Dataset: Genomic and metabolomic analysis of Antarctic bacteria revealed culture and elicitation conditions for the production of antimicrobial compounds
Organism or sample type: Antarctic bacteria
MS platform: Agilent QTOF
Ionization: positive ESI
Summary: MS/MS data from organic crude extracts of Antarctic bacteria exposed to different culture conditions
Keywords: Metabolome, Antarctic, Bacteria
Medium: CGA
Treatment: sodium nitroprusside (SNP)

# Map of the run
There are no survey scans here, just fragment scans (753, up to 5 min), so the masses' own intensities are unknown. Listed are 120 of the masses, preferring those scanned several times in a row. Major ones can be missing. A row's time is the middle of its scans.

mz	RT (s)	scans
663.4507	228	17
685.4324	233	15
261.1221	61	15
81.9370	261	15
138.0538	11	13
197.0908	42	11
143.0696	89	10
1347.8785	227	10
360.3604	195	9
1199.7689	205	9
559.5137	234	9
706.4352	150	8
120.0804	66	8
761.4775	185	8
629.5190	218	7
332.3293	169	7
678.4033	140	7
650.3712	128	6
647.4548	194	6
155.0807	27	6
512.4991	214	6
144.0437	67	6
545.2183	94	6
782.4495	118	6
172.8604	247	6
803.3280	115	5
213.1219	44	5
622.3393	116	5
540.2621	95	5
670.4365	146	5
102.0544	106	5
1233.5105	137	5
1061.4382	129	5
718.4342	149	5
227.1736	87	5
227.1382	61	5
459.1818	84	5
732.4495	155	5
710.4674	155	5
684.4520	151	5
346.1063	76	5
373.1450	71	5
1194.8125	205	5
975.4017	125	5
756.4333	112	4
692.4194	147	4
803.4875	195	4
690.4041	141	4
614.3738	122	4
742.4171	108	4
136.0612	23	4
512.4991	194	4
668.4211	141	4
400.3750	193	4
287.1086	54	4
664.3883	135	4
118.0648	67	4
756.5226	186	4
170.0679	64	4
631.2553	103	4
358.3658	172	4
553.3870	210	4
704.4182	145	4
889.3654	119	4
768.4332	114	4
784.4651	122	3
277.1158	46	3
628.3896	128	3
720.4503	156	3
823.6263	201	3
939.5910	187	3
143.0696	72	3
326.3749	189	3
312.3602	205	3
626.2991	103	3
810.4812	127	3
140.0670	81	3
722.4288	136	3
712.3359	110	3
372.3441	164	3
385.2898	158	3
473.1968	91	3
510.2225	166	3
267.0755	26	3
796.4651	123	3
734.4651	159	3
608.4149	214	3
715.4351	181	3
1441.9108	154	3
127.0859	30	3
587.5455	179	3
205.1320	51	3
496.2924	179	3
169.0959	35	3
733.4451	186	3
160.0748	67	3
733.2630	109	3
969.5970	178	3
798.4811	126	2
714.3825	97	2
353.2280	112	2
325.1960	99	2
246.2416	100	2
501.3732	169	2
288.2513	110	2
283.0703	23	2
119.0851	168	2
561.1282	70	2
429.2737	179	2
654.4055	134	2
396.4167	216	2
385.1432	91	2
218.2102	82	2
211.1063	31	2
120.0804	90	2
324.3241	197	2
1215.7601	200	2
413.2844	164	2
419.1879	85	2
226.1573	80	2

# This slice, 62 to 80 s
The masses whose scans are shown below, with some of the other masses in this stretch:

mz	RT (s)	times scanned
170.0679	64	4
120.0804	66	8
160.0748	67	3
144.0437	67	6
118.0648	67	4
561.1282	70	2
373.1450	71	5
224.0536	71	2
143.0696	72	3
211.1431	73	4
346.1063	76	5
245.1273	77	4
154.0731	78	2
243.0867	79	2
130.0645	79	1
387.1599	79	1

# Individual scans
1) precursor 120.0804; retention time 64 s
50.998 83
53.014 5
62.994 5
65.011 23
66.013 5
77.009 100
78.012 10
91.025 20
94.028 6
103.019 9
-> Best ion formula, uncertain: C8H10N+. This scan alone may not settle the call. Much of the strong signal is not assigned to this ion.

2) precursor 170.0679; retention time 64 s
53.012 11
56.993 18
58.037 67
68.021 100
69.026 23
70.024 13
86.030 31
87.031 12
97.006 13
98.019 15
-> Low-mass fragments fit 53.012 C2HN2+. No confident formula. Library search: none.

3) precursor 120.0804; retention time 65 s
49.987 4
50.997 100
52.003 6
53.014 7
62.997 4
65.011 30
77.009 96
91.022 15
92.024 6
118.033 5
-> Best ion formula, uncertain: C8H10N+. This scan alone may not settle the call. Much of the strong signal is not assigned to this ion.

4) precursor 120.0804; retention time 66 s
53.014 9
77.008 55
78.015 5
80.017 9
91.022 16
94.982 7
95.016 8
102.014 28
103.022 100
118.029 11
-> Best ion formula, uncertain: C8H10N+. Much of the strong signal is not assigned to this ion.

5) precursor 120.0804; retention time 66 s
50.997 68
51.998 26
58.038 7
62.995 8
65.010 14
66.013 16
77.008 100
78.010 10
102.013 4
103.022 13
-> Best ion formula, uncertain: C8H10N+. This scan alone may not settle the call. Much of the strong signal is not assigned to this ion.

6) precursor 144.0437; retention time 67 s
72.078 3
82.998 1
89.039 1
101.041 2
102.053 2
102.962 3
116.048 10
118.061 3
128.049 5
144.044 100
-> Ion C9H6NO+, likely [M+H]+ of C9H5NO; structure open.

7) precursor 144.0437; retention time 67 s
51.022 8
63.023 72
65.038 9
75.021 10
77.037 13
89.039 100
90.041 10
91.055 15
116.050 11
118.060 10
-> The ion is C9H6NO+. This scan alone may not settle the call.
Annotated peaks:
- 51.022: C4H3+ (C5H3NO lost)
- 63.023: C5H3+ (C4H3NO lost)
- 89.039: C7H5+ (C2HNO lost)
- 116.050: C8H6N+ (CO lost)
Possible structures (probability):
- Indole-2-carboxylic acid, O=C(O)c1cc2ccccc2[nH]1 as [M+H-H2O]+: 0.06
- O=c1c2[nH]c3ccccc3c12 as [M+H]+ (in silico): 0.04
- none of these: 0.90

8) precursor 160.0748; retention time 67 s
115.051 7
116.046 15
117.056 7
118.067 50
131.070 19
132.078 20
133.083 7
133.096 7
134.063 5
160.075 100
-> The ion is C10H10NO+. This scan alone may not settle the call.

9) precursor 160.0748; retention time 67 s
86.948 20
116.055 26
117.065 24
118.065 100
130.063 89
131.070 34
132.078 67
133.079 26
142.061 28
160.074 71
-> Ion C10H10NO+, likely [M+H]+ of C10H9NO; structure open.

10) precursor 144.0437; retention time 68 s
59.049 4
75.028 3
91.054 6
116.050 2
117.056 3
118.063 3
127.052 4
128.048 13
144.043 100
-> Best ion formula, uncertain: C9H6NO+.

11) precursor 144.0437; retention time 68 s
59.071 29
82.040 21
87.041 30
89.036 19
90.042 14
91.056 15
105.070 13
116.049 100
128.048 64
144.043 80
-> Ion C9H6NO+, likely [M+H]+ of C9H5NO; structure open.

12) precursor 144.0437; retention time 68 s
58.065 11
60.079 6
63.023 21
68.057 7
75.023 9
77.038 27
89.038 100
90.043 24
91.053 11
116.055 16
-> The ion is C9H6NO+. This scan alone may not settle the call.
Annotated peaks:
- 63.023: C5H3+ (C4H3NO lost)
- 77.038: C6H5+ (C3HNO lost)
- 89.038: C7H5+ (C2HNO lost)

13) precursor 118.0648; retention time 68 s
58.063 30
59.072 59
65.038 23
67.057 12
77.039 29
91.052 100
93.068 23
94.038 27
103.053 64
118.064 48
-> The ion is C8H8N+. This scan alone may not settle the call. Much of the strong signal is not assigned to this ion.

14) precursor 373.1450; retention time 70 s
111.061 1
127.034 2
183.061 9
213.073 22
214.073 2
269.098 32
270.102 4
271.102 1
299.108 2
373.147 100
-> Best ion formula, uncertain: C15H26NaO9+.
Annotated peaks:
- 183.061: C7H12NaO4+
- 269.098: C11H18NaO6+
- 299.108: C12H20NaO7+ (C3H6O2 lost)
- 373.147: C15H26NaO9+ (precursor)
Possible structures for C15H26O9 [M+Na]+ (probability):
- CC(O)CC(=O)OC(C)CC(=O)OC(C)CC(=O)OCC(O)CO: 0.08
- 2,3-bis(3-hydroxybutanoyloxy)propyl 3-hydroxybutanoate, CC(O)CC(=O)OCC(COC(=O)CC(C)O)OC(=O)CC(C)O: 0.05
- none of these: 0.87

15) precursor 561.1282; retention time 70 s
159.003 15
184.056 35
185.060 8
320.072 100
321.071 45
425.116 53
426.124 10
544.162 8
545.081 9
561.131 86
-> Tentative formulas, best first: C20H25N4O15+ 0.10. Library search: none.

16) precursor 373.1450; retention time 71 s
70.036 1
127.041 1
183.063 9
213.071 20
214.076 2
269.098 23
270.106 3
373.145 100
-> Best ion formula, uncertain: C15H26NaO9+.
Annotated peaks:
- 213.071: C8H14NaO5+
- 269.098: C11H18NaO6+
- 373.145: C15H26NaO9+ (precursor)
Possible structures for C15H26O9 [M+Na]+ (probability):
- CC(O)CC(=O)OC(C)CC(=O)OC(C)CC(=O)OCC(O)CO: 0.08
- 2,3-bis(3-hydroxybutanoyloxy)propyl 3-hydroxybutanoate, CC(O)CC(=O)OCC(COC(=O)CC(C)O)OC(=O)CC(C)O: 0.05
- none of these: 0.87

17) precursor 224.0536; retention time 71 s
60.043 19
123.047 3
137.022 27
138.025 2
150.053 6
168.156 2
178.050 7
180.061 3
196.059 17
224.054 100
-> Ion C10H10NO5+, likely [M+H]+ of C10H9NO5; structure open.
Annotated peaks:
- 60.043: C2H6NO+
- 137.022: C7H5O3+ (C3H5NO2 lost)
- 150.053: C8H8NO2+ (C2H2O3 lost)
- 178.050: C9H8NO3+ (CH2O2 lost)
- 196.059: C9H10NO4+ (CO lost)
- 224.054: C10H10NO5+ (precursor)
Possible structures (probability):
- N-(2,3-Dihydroxybenzoyl)-serine, O=C(NC(CO)C(=O)O)c1cccc(O)c1O as [M+H-H2O]+: 0.17
- O=C(O)C1COC(c2cccc(O)c2O)=N1 as [M+H]+ (in silico): 0.06
- none of these: 0.77

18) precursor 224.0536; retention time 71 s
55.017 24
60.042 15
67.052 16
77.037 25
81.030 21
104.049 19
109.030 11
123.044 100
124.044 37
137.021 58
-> The ion is C10H10NO5+. This scan alone may not settle the call.

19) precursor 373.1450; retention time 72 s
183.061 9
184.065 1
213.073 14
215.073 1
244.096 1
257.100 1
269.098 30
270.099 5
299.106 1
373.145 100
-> Best ion formula, uncertain: C15H26NaO9+.
Annotated peaks:
- 183.061: C7H12NaO4+
- 269.098: C11H18NaO6+
- 373.145: C15H26NaO9+ (precursor)
Possible structures for C15H26O9 [M+Na]+ (probability):
- CC(O)CC(=O)OC(C)CC(=O)OC(C)CC(=O)OCC(O)CO: 0.08
- 2,3-bis(3-hydroxybutanoyloxy)propyl 3-hydroxybutanoate, CC(O)CC(=O)OCC(COC(=O)CC(C)O)OC(=O)CC(C)O: 0.05
- none of these: 0.87

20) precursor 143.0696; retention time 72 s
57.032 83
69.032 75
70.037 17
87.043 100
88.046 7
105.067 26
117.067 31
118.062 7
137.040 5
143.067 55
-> Tentative formulas, best first: C7H11O3+ 0.60. Under C7H11O3+: fragments: 87.043 C4H7O2+, 69.032 C4H5O+, 57.032 C3H5O+. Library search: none.

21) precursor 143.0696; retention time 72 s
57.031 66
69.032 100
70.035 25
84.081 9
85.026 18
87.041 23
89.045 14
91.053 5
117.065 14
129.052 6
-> The ion is C7H11O3+. This scan alone may not settle the call. Much of the strong signal is not assigned to this ion.

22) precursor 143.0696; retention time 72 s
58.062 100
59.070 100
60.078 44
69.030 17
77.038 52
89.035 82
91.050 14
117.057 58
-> Best ion formula, uncertain: C7H11O3+. Much of the strong signal is not assigned to this ion.

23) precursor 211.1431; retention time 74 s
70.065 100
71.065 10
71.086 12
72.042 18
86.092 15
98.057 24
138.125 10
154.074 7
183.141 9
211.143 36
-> [M+H]+ of C11H18N2O2; a weak lead is Cyclo(proline-leucine), CC(C)CC1NC(=O)C2CCCN2C1=O or something close to it. Class: Carboxylic acids and derivatives.
Annotated peaks:
- 70.065: C4H8N+
- 71.086: C5H11+
- 211.143: C11H19N2O2+ (precursor)

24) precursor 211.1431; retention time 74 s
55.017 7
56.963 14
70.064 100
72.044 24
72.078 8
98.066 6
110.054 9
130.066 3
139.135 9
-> [M+H]+ of C11H18N2O2; a weak lead is Cyclo(proline-leucine), CC(C)CC1NC(=O)C2CCCN2C1=O or something close to it.
Annotated peaks:
- 55.017: C3H3O+
- 70.064: C4H8N+
- 72.044: C3H6NO+

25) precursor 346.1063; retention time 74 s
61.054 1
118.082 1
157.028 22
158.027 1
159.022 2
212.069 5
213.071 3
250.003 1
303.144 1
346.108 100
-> Tentative formulas, best first: C16H21NNaO4S+ 0.09. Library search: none.

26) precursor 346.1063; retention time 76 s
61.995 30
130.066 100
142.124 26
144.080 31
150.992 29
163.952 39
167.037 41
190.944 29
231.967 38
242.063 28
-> Low-mass fragments fit 144.080 C10H10N+, 130.066 C9H8N+. No confident formula. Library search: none.

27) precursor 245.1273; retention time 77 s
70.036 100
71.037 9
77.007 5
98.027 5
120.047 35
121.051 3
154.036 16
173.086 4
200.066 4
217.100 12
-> Best ion formula, uncertain: C14H17N2O2+. This scan alone may not settle the call.

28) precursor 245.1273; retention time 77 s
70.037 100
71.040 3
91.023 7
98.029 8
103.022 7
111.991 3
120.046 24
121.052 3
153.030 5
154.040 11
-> Best ion formula, uncertain: C14H17N2O2+. This scan alone may not settle the call. Much of the strong signal is not assigned to this ion.

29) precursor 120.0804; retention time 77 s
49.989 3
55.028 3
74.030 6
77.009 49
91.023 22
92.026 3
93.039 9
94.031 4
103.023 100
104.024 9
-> Best ion formula, uncertain: C8H10N+. Much of the strong signal is not assigned to this ion.

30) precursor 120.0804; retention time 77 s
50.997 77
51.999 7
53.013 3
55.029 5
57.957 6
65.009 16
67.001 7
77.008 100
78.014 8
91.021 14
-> Best ion formula, uncertain: C8H10N+. This scan alone may not settle the call. Much of the strong signal is not assigned to this ion.

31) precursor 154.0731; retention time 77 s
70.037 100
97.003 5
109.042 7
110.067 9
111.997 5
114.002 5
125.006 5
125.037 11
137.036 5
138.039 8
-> Best ion formula, uncertain: C5H8N5O+. This scan alone may not settle the call.

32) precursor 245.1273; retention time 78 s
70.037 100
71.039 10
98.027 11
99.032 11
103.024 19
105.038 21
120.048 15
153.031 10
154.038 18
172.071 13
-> Best ion formula, uncertain: C14H17N2O2+. This scan alone may not settle the call. Much of the strong signal is not assigned to this ion.

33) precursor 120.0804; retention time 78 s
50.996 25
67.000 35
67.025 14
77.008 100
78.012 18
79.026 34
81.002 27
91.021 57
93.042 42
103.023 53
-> Best ion formula, uncertain: C8H10N+. Much of the strong signal is not assigned to this ion.

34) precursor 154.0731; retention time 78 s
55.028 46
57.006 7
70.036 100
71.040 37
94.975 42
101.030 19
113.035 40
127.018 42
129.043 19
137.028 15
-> Best ion formula, uncertain: C5H8N5O+. This scan alone may not settle the call.

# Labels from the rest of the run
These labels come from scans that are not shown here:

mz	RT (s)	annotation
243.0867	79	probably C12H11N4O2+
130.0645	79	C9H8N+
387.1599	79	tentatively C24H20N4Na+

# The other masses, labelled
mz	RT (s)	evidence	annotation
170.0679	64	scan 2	unassigned
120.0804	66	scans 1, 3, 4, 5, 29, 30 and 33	tentatively C8H10N+ (the spectrum may be mixed)
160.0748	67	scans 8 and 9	probably C10H9NO [M+H]+
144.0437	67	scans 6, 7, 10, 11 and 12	probably C9H5NO [M+H]+
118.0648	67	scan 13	probably C8H8N+ (the spectrum may be mixed)
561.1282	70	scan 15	unassigned
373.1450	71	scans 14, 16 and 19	tentatively C15H26NaO9+
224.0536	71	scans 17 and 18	probably C10H9NO5 [M+H]+
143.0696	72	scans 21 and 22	probably C7H11O3+ (the spectrum may be mixed)
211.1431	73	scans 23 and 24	tentatively Cyclo(proline-leucine) or an isomer, C11H18N2O2 [M+H]+
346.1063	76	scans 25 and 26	unassigned
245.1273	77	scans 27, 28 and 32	tentatively C14H17N2O2+
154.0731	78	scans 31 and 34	tentatively C5H8N5O+